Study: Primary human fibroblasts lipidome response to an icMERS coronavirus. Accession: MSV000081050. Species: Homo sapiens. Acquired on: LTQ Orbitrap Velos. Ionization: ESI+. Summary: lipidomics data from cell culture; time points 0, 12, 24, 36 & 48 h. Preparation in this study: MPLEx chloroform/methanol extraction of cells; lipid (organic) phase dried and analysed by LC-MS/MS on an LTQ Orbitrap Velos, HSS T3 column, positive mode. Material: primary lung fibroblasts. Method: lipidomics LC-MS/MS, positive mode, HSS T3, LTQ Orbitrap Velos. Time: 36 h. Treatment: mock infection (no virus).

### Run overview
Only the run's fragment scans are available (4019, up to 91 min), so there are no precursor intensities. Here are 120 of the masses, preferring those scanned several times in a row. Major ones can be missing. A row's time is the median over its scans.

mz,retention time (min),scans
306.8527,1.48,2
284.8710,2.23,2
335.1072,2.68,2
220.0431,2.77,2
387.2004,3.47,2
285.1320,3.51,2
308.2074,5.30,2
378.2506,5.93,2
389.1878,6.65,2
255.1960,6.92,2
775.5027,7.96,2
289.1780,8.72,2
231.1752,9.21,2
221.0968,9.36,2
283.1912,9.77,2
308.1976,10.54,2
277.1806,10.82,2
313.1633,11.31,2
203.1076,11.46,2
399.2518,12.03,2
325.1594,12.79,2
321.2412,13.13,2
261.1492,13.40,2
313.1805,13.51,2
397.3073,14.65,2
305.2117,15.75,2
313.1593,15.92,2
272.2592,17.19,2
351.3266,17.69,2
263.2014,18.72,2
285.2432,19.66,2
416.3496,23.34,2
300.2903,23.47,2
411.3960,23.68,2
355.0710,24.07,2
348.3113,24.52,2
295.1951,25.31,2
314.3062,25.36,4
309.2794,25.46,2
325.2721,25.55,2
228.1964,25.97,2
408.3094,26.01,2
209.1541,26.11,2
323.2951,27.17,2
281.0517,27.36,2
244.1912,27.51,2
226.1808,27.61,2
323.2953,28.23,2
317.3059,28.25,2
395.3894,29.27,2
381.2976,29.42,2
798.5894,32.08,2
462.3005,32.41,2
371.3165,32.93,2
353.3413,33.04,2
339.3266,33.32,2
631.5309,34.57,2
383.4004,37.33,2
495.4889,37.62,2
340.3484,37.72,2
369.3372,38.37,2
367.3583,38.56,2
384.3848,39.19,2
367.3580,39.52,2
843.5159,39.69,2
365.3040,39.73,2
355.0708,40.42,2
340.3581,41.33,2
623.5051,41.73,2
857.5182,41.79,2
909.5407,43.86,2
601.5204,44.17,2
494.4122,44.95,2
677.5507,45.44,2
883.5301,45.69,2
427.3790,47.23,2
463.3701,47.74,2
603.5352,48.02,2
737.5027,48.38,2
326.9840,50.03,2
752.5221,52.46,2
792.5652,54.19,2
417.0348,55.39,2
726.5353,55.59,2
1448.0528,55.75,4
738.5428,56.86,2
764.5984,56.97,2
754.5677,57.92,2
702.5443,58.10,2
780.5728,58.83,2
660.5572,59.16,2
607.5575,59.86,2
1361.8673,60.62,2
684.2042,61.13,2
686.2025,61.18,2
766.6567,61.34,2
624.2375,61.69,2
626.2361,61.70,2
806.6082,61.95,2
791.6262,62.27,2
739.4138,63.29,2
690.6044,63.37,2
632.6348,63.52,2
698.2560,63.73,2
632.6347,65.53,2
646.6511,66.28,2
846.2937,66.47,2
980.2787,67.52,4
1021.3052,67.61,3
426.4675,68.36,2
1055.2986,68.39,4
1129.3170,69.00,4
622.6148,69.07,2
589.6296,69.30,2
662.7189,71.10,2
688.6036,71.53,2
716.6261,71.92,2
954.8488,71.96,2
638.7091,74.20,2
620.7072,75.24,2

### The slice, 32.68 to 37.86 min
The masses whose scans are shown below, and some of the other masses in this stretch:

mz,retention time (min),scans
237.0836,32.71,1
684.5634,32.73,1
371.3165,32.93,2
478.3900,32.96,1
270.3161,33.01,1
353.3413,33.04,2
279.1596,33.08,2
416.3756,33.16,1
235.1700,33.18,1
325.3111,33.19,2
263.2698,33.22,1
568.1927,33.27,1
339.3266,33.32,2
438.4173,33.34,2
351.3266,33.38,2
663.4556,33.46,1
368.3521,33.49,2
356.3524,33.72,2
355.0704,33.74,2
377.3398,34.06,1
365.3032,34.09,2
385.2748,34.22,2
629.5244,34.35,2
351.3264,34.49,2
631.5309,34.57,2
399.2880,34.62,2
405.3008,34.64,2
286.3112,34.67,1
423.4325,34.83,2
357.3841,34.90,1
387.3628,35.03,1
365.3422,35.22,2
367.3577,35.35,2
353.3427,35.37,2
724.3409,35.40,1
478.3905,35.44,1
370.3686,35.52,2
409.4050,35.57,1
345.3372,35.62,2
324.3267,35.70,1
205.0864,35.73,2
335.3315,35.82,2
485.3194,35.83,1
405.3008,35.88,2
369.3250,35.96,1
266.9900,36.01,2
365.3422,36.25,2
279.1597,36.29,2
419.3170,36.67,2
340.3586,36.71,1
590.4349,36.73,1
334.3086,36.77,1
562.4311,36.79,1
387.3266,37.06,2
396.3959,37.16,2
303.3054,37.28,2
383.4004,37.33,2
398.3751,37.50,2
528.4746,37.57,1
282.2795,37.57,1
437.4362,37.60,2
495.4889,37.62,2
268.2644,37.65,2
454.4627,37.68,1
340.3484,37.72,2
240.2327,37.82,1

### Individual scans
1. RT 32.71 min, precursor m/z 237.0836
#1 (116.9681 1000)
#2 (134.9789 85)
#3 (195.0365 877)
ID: Reads as inorganic or metal-containing ion.

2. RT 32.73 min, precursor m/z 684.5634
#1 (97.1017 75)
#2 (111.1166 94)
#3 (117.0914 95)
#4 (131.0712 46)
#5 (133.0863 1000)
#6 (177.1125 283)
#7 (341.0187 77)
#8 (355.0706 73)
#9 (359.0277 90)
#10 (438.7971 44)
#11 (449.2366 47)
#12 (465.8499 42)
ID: Tentatively CCCCCCCCCCCCCCCCCCOCCOCCOCCOCCOCCOCCOCCOCCOCCO or a related isomer (C36H74O10, [M+NH4]+). Likely class: Organooxygen compounds.
Peak formulas, by exact mass: 131.0712 C6H11O3+; 117.0914 C6H13O2+; 111.1166 C8H15+; 97.1017 C7H13+

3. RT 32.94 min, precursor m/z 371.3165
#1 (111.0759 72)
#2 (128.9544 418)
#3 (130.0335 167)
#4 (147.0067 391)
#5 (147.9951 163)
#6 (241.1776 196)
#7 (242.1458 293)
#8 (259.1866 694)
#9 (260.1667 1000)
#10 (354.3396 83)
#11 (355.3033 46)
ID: Composition C22H43O4+; not identified further. A better scan would help confirm this. Much of the strong signal is not assigned to this ion.

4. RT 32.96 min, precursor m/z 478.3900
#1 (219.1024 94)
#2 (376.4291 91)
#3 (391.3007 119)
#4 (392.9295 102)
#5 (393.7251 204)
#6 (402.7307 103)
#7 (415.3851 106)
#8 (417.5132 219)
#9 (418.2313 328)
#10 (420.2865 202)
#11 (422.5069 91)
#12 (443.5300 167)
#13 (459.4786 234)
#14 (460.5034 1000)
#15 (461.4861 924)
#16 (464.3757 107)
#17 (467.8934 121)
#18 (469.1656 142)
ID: Best ion formula, uncertain: C29H52NO4+. Much of the strong signal is not assigned to this ion.

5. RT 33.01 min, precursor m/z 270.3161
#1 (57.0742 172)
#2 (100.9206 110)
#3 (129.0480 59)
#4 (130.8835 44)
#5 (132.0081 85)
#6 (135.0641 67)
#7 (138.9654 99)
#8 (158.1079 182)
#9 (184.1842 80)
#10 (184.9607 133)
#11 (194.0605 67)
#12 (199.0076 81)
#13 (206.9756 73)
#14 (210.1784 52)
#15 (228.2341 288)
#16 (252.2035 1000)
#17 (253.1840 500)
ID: Composition C18H40N+; not identified further. Much of the strong signal is not assigned to this ion.

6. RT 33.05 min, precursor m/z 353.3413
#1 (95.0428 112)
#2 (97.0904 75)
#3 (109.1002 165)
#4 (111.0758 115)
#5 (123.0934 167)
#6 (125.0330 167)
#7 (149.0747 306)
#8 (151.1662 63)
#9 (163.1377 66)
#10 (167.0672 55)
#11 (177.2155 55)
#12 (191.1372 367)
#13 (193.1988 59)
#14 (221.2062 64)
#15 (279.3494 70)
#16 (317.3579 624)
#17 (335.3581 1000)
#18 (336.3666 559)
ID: Composition C23H45O2+; not identified further. A better scan would help confirm this. Much of the strong signal is not assigned to this ion.

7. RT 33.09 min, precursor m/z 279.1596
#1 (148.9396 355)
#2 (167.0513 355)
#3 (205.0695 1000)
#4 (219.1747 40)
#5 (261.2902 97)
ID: Best ion formula, uncertain: C16H23O4+. Much of the strong signal is not assigned to this ion.

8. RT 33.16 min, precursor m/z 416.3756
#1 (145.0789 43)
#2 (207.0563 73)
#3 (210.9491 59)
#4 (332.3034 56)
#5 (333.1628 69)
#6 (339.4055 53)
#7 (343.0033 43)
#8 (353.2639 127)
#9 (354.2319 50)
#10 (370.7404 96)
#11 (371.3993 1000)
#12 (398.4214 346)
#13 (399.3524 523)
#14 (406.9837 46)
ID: Best ion formula, uncertain: C24H50NO4+. A better scan would help confirm this. Much of the strong signal is not assigned to this ion.

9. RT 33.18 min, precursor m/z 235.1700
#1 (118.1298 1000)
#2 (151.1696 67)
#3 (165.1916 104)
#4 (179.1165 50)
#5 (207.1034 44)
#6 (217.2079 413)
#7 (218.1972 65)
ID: Best ion formula, uncertain: C15H23O2+. A better scan would help confirm this. Much of the strong signal is not assigned to this ion.

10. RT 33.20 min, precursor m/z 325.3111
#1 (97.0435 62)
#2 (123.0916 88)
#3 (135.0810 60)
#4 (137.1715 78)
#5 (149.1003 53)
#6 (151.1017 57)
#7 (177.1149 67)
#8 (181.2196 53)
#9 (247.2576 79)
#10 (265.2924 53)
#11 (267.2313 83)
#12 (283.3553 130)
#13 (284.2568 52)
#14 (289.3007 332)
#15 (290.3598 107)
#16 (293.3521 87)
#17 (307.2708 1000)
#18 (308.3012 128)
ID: Composition C21H41O2+; not identified further. A better scan would help confirm this. Much of the strong signal is not assigned to this ion.

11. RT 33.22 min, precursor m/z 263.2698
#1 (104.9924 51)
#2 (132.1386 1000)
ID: Best ion formula, uncertain: C14H35N2O2+.
Peak formulas, by exact mass: 132.1386 C7H18NO+

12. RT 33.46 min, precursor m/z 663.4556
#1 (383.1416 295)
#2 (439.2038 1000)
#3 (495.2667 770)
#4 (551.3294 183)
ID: [M+H]+ of C42H63O4P; probably Tris(2,4-di-tert-butylphenyl)phosphate, CC(C)(C)c1ccc(OP(=O)(Oc2ccc(C(C)(C)C)cc2C(C)(C)C)Oc2ccc(C(C)(C)C)cc2C(C)(C)C)c(C(C)(C)C)c1 or a near isomer. Likely class: Organic phosphoric acids and derivatives.
Structure candidates for C42H63O4P [M+H]+, most likely first: Tris(2,4-di-tert-butylphenyl)phosphate, CC(C)(C)c1ccc(OP(=O)(Oc2ccc(C(C)(C)C)cc2C(C)(C)C)Oc2ccc(C(C)(C)C)cc2C(C)(C)C)c(C(C)(C)C)c1, p=43%; tris(3,5-ditert-butylphenyl) phosphate, CC(C)(C)c1cc(OP(=O)(Oc2cc(C(C)(C)C)cc(C(C)(C)C)c2)Oc2cc(C(C)(C)C)cc(C(C)(C)C)c2)cc(C(C)(C)C)c1, p=3%; other, p=54%
Peak formulas, by exact mass: 551.3294 C34H48O4P+; 495.2667 C30H40O4P+; 439.2038 C26H32O4P+; 383.1416 C22H24O4P+

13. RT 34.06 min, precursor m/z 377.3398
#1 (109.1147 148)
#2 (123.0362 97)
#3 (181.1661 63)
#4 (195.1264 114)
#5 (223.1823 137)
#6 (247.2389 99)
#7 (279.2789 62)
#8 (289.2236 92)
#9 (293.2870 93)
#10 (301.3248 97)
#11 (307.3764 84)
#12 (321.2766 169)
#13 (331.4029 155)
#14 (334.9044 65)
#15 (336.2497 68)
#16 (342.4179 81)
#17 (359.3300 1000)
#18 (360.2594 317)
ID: Tentatively Tricosanoate, CCCCCCCCCCCCCCCCCCCCCCC(=O)O or a related isomer (C23H46O2, [M+Na]+).
Peak formulas, by exact mass: 359.3300 C23H44NaO+ (loss of H2O); 321.2766 C19H38NaO2+ (loss of C4H8)

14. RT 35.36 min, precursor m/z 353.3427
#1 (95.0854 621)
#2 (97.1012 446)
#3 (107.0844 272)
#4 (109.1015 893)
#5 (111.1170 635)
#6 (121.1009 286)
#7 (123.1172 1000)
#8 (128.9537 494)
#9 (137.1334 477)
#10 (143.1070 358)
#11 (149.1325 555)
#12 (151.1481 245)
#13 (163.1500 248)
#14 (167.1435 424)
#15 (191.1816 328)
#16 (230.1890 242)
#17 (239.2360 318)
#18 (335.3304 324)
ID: Ion C23H45O2+, likely [M+H]+ of C23H44O2; structure open.
Peak formulas, by exact mass: 335.3304 C23H43O+ (loss of H2O); 167.1435 C11H19O+; 151.1481 C11H19+; 149.1325 C11H17+; 143.1070 C8H15O2+; 137.1334 C10H17+; 123.1172 C9H15+; 121.1009 C9H13+; 111.1170 C8H15+; 109.1015 C8H13+; 97.1012 C7H13+; 95.0854 C7H11+

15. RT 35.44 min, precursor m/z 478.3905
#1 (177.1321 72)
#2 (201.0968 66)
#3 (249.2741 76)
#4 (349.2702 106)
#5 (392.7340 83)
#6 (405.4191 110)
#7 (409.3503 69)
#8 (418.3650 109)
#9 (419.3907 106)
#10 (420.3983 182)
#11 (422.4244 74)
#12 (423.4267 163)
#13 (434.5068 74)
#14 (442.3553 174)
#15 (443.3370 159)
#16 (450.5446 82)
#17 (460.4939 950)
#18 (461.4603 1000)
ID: Best ion formula, uncertain: C29H52NO4+. Much of the strong signal is not assigned to this ion.

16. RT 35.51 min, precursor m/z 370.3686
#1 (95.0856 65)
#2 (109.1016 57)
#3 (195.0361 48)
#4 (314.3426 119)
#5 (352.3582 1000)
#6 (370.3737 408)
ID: Ion C23H48NO2+, likely [M+H]+ of C23H47NO2; structure open.
Peak formulas, by exact mass: 352.3582 C23H46NO+ (loss of H2O); 314.3426 C20H44NO+ (loss of C3H4O); 109.1016 C8H13+; 95.0856 C7H11+

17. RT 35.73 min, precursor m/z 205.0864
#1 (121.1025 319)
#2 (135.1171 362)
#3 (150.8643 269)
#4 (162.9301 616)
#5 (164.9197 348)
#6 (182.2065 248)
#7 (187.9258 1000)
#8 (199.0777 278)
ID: Reads as inorganic or metal-containing ion. A better scan would help confirm this.

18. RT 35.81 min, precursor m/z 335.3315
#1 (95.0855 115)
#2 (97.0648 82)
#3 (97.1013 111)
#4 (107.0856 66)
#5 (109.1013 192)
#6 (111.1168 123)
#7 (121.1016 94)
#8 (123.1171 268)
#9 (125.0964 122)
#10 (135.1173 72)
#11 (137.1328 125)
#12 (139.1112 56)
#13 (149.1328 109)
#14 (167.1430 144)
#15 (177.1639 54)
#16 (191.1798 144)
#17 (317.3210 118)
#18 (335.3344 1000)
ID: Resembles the [M+H-H2O]+ spectrum of Lactobacillic acid (CCCCCCC1CC1CCCCCCCCCC(=O)O, m/z 279.2682); the precursor differs by +C4H8. Ion formula C23H43O+. Treat the relationship as a lead only.
Peak formulas, by exact mass: 335.3344 precursor; 317.3210 C23H41+ (loss of H2O); 191.1798 C14H23+; 177.1639 C13H21+; 167.1430 C11H19O+; 149.1328 C11H17+; 139.1112 C9H15O+; 137.1328 C10H17+; 135.1173 C10H15+; 125.0964 C8H13O+; 123.1171 C9H15+; 121.1016 C9H13+; 111.1168 C8H15+; 109.1013 C8H13+; 107.0856 C8H11+; 97.1013 C7H13+; 97.0648 C6H9O+; 95.0855 C7H11+

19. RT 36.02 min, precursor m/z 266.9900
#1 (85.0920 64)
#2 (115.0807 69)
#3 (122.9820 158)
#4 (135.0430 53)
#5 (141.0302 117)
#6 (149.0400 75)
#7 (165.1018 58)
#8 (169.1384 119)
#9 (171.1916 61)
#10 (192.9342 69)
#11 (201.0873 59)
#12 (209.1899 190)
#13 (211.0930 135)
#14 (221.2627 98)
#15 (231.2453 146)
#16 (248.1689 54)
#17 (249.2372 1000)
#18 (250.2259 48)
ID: Reads as inorganic or metal-containing ion. A better scan would help confirm this.

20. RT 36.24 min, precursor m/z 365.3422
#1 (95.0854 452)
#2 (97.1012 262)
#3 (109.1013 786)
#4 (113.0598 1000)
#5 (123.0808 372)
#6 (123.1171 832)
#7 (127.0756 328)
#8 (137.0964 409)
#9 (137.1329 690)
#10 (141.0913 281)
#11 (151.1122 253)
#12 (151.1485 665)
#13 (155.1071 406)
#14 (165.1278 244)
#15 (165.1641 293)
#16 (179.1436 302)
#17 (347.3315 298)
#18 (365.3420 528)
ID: Composition C24H45O2+; not identified further.
Peak formulas, by exact mass: 365.3420 precursor; 347.3315 C24H43O+ (loss of H2O); 179.1436 C12H19O+; 165.1641 C12H21+; 165.1278 C11H17O+; 155.1071 C9H15O2+; 151.1485 C11H19+; 151.1122 C10H15O+; 141.0913 C8H13O2+; 137.1329 C10H17+; 137.0964 C9H13O+; 127.0756 C7H11O2+; 123.1171 C9H15+; 123.0808 C8H11O+; 113.0598 C6H9O2+; 109.1013 C8H13+; 97.1012 C7H13+; 95.0854 C7H11+

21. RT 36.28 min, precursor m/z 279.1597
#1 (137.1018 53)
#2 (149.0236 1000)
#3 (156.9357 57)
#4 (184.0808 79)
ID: Ion C16H23O4+, likely [M+H]+ of C16H22O4; structure open. Likely class: Benzene and substituted derivatives.
Peak formulas, by exact mass: 149.0236 C8H5O3+

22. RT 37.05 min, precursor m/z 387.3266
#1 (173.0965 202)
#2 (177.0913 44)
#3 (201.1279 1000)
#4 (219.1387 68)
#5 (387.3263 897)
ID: Best ion formula, uncertain: C26H43O2+.
Peak formulas, by exact mass: 387.3263 precursor; 219.1387 C14H19O2+; 201.1279 C14H17O+; 177.0913 C11H13O2+; 173.0965 C12H13O+

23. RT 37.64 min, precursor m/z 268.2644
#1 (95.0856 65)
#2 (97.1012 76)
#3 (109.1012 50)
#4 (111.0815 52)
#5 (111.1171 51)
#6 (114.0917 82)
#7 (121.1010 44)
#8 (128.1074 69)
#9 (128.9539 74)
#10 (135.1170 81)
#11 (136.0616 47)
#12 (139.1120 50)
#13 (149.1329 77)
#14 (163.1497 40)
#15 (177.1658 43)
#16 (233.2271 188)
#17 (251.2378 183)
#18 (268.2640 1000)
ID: Composition C17H34NO+; not identified further.
Peak formulas, by exact mass: 268.2640 precursor; 251.2378 C17H31O+ (loss of NH3); 233.2271 C17H29+ (loss of H2O + NH3); 139.1120 C9H15O+; 135.1170 C10H15+; 128.1074 C7H14NO+; 121.1010 C9H13+; 114.0917 C6H12NO+; 111.1171 C8H15+; 111.0815 C7H11O+; 109.1012 C8H13+; 97.1012 C7H13+; 95.0856 C7H11+

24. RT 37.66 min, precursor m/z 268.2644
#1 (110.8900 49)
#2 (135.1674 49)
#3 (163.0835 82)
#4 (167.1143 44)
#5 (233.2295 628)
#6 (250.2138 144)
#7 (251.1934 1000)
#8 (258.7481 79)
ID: Composition C17H34NO+; not identified further. A better scan would help confirm this. Much of the strong signal is not assigned to this ion.

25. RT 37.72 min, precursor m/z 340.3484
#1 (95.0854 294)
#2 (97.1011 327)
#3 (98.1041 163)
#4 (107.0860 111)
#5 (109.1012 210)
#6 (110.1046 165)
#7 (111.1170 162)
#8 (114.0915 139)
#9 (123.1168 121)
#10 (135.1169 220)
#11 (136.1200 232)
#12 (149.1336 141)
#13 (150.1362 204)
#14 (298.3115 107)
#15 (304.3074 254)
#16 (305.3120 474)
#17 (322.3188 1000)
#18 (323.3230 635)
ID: Mass differences fit NH3 to 323.3230, H2O + NH3 to 305.3120. Small ions: 135.1169 C10H15+, 123.1168 C9H15+, 114.0915 C6H12NO+, 111.1170 C8H15+, 109.1012 C8H13+, 107.0860 C8H11+, 97.1011 C7H13+, 95.0854 C7H11+.

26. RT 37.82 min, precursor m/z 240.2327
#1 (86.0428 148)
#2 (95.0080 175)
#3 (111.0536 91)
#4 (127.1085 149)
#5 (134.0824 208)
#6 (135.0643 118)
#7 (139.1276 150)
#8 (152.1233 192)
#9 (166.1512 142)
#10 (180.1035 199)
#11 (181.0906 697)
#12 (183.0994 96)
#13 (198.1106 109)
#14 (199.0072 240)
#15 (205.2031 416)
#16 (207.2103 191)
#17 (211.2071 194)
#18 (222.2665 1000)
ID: Best ion formula, uncertain: C15H30NO+. Much of the strong signal is not assigned to this ion.

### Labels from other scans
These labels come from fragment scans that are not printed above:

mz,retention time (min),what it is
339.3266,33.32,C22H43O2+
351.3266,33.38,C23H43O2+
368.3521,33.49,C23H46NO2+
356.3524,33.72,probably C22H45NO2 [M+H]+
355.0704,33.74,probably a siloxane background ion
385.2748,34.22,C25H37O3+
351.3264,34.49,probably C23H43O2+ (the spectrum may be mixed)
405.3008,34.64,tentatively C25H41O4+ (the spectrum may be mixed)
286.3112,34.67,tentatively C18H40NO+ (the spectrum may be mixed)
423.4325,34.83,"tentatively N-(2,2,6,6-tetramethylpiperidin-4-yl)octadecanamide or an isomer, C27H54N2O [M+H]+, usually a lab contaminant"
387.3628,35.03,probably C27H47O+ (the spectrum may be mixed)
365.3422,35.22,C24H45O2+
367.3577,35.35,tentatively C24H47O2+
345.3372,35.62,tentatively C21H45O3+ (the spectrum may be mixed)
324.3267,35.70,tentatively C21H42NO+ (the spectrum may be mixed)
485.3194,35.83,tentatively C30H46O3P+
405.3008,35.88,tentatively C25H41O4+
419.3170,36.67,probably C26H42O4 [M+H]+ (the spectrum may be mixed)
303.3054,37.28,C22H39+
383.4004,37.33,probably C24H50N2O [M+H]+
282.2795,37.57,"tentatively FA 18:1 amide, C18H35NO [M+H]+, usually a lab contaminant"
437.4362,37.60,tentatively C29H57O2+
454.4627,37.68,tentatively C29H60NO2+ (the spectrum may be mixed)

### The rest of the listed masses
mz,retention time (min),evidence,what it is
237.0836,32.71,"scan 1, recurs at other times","probably an inorganic or metal-containing ion (perhaps background, or a peak's tail)"
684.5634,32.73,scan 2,"tentatively CCCCCCCCCCCCCCCCCCOCCOCCOCCOCCOCCOCCOCCOCCOCCO or an isomer, C36H74O10 [M+NH4]+, usually a lab contaminant"
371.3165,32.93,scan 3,probably C22H43O4+ (the spectrum may be mixed)
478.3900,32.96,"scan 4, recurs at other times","tentatively C29H52NO4+ (the spectrum may be mixed) (perhaps background, or a peak's tail)"
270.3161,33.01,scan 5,probably C18H40N+ (the spectrum may be mixed)
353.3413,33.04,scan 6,probably C23H45O2+ (the spectrum may be mixed)
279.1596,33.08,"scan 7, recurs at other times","tentatively C16H23O4+ (the spectrum may be mixed) (perhaps background, or a peak's tail)"
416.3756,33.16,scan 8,tentatively C24H50NO4+ (the spectrum may be mixed)
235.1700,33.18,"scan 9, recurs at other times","tentatively C15H23O2+ (the spectrum may be mixed) (perhaps background, or a peak's tail)"
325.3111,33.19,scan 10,probably C21H41O2+ (the spectrum may be mixed)
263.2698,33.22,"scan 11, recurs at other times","tentatively C14H35N2O2+ (perhaps background, or a peak's tail)"
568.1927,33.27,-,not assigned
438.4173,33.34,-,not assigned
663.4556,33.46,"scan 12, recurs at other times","likely Tris(2,4-di-tert-butylphenyl)phosphate or an isomer, C42H63O4P [M+H]+, usually a lab contaminant (perhaps background, or a peak's tail)"
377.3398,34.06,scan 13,"tentatively Tricosanoate or an isomer, C23H46O2 [M+Na]+"
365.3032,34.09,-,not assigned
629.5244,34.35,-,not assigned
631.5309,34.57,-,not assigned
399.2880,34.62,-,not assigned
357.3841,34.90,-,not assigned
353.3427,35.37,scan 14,probably C23H44O2 [M+H]+
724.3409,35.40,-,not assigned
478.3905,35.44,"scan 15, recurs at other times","tentatively C29H52NO4+ (the spectrum may be mixed) (perhaps background, or a peak's tail)"
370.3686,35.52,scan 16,probably C23H47NO2 [M+H]+
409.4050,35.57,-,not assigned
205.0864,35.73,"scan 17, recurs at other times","probably an inorganic or metal-containing ion (perhaps background, or a peak's tail)"
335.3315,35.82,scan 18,C23H43O+
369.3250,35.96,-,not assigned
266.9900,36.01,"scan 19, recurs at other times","probably an inorganic or metal-containing ion (perhaps background, or a peak's tail)"
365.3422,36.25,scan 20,C24H45O2+
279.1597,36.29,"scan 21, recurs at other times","probably C16H22O4 [M+H]+ (perhaps background, or a peak's tail)"
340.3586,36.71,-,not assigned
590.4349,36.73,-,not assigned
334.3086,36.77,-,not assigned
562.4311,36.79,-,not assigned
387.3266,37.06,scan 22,tentatively C26H43O2+
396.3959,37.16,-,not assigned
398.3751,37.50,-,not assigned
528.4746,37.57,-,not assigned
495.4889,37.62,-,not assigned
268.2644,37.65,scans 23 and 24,C17H34NO+
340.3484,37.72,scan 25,not assigned
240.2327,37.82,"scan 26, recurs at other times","tentatively C15H30NO+ (the spectrum may be mixed) (perhaps background, or a peak's tail)"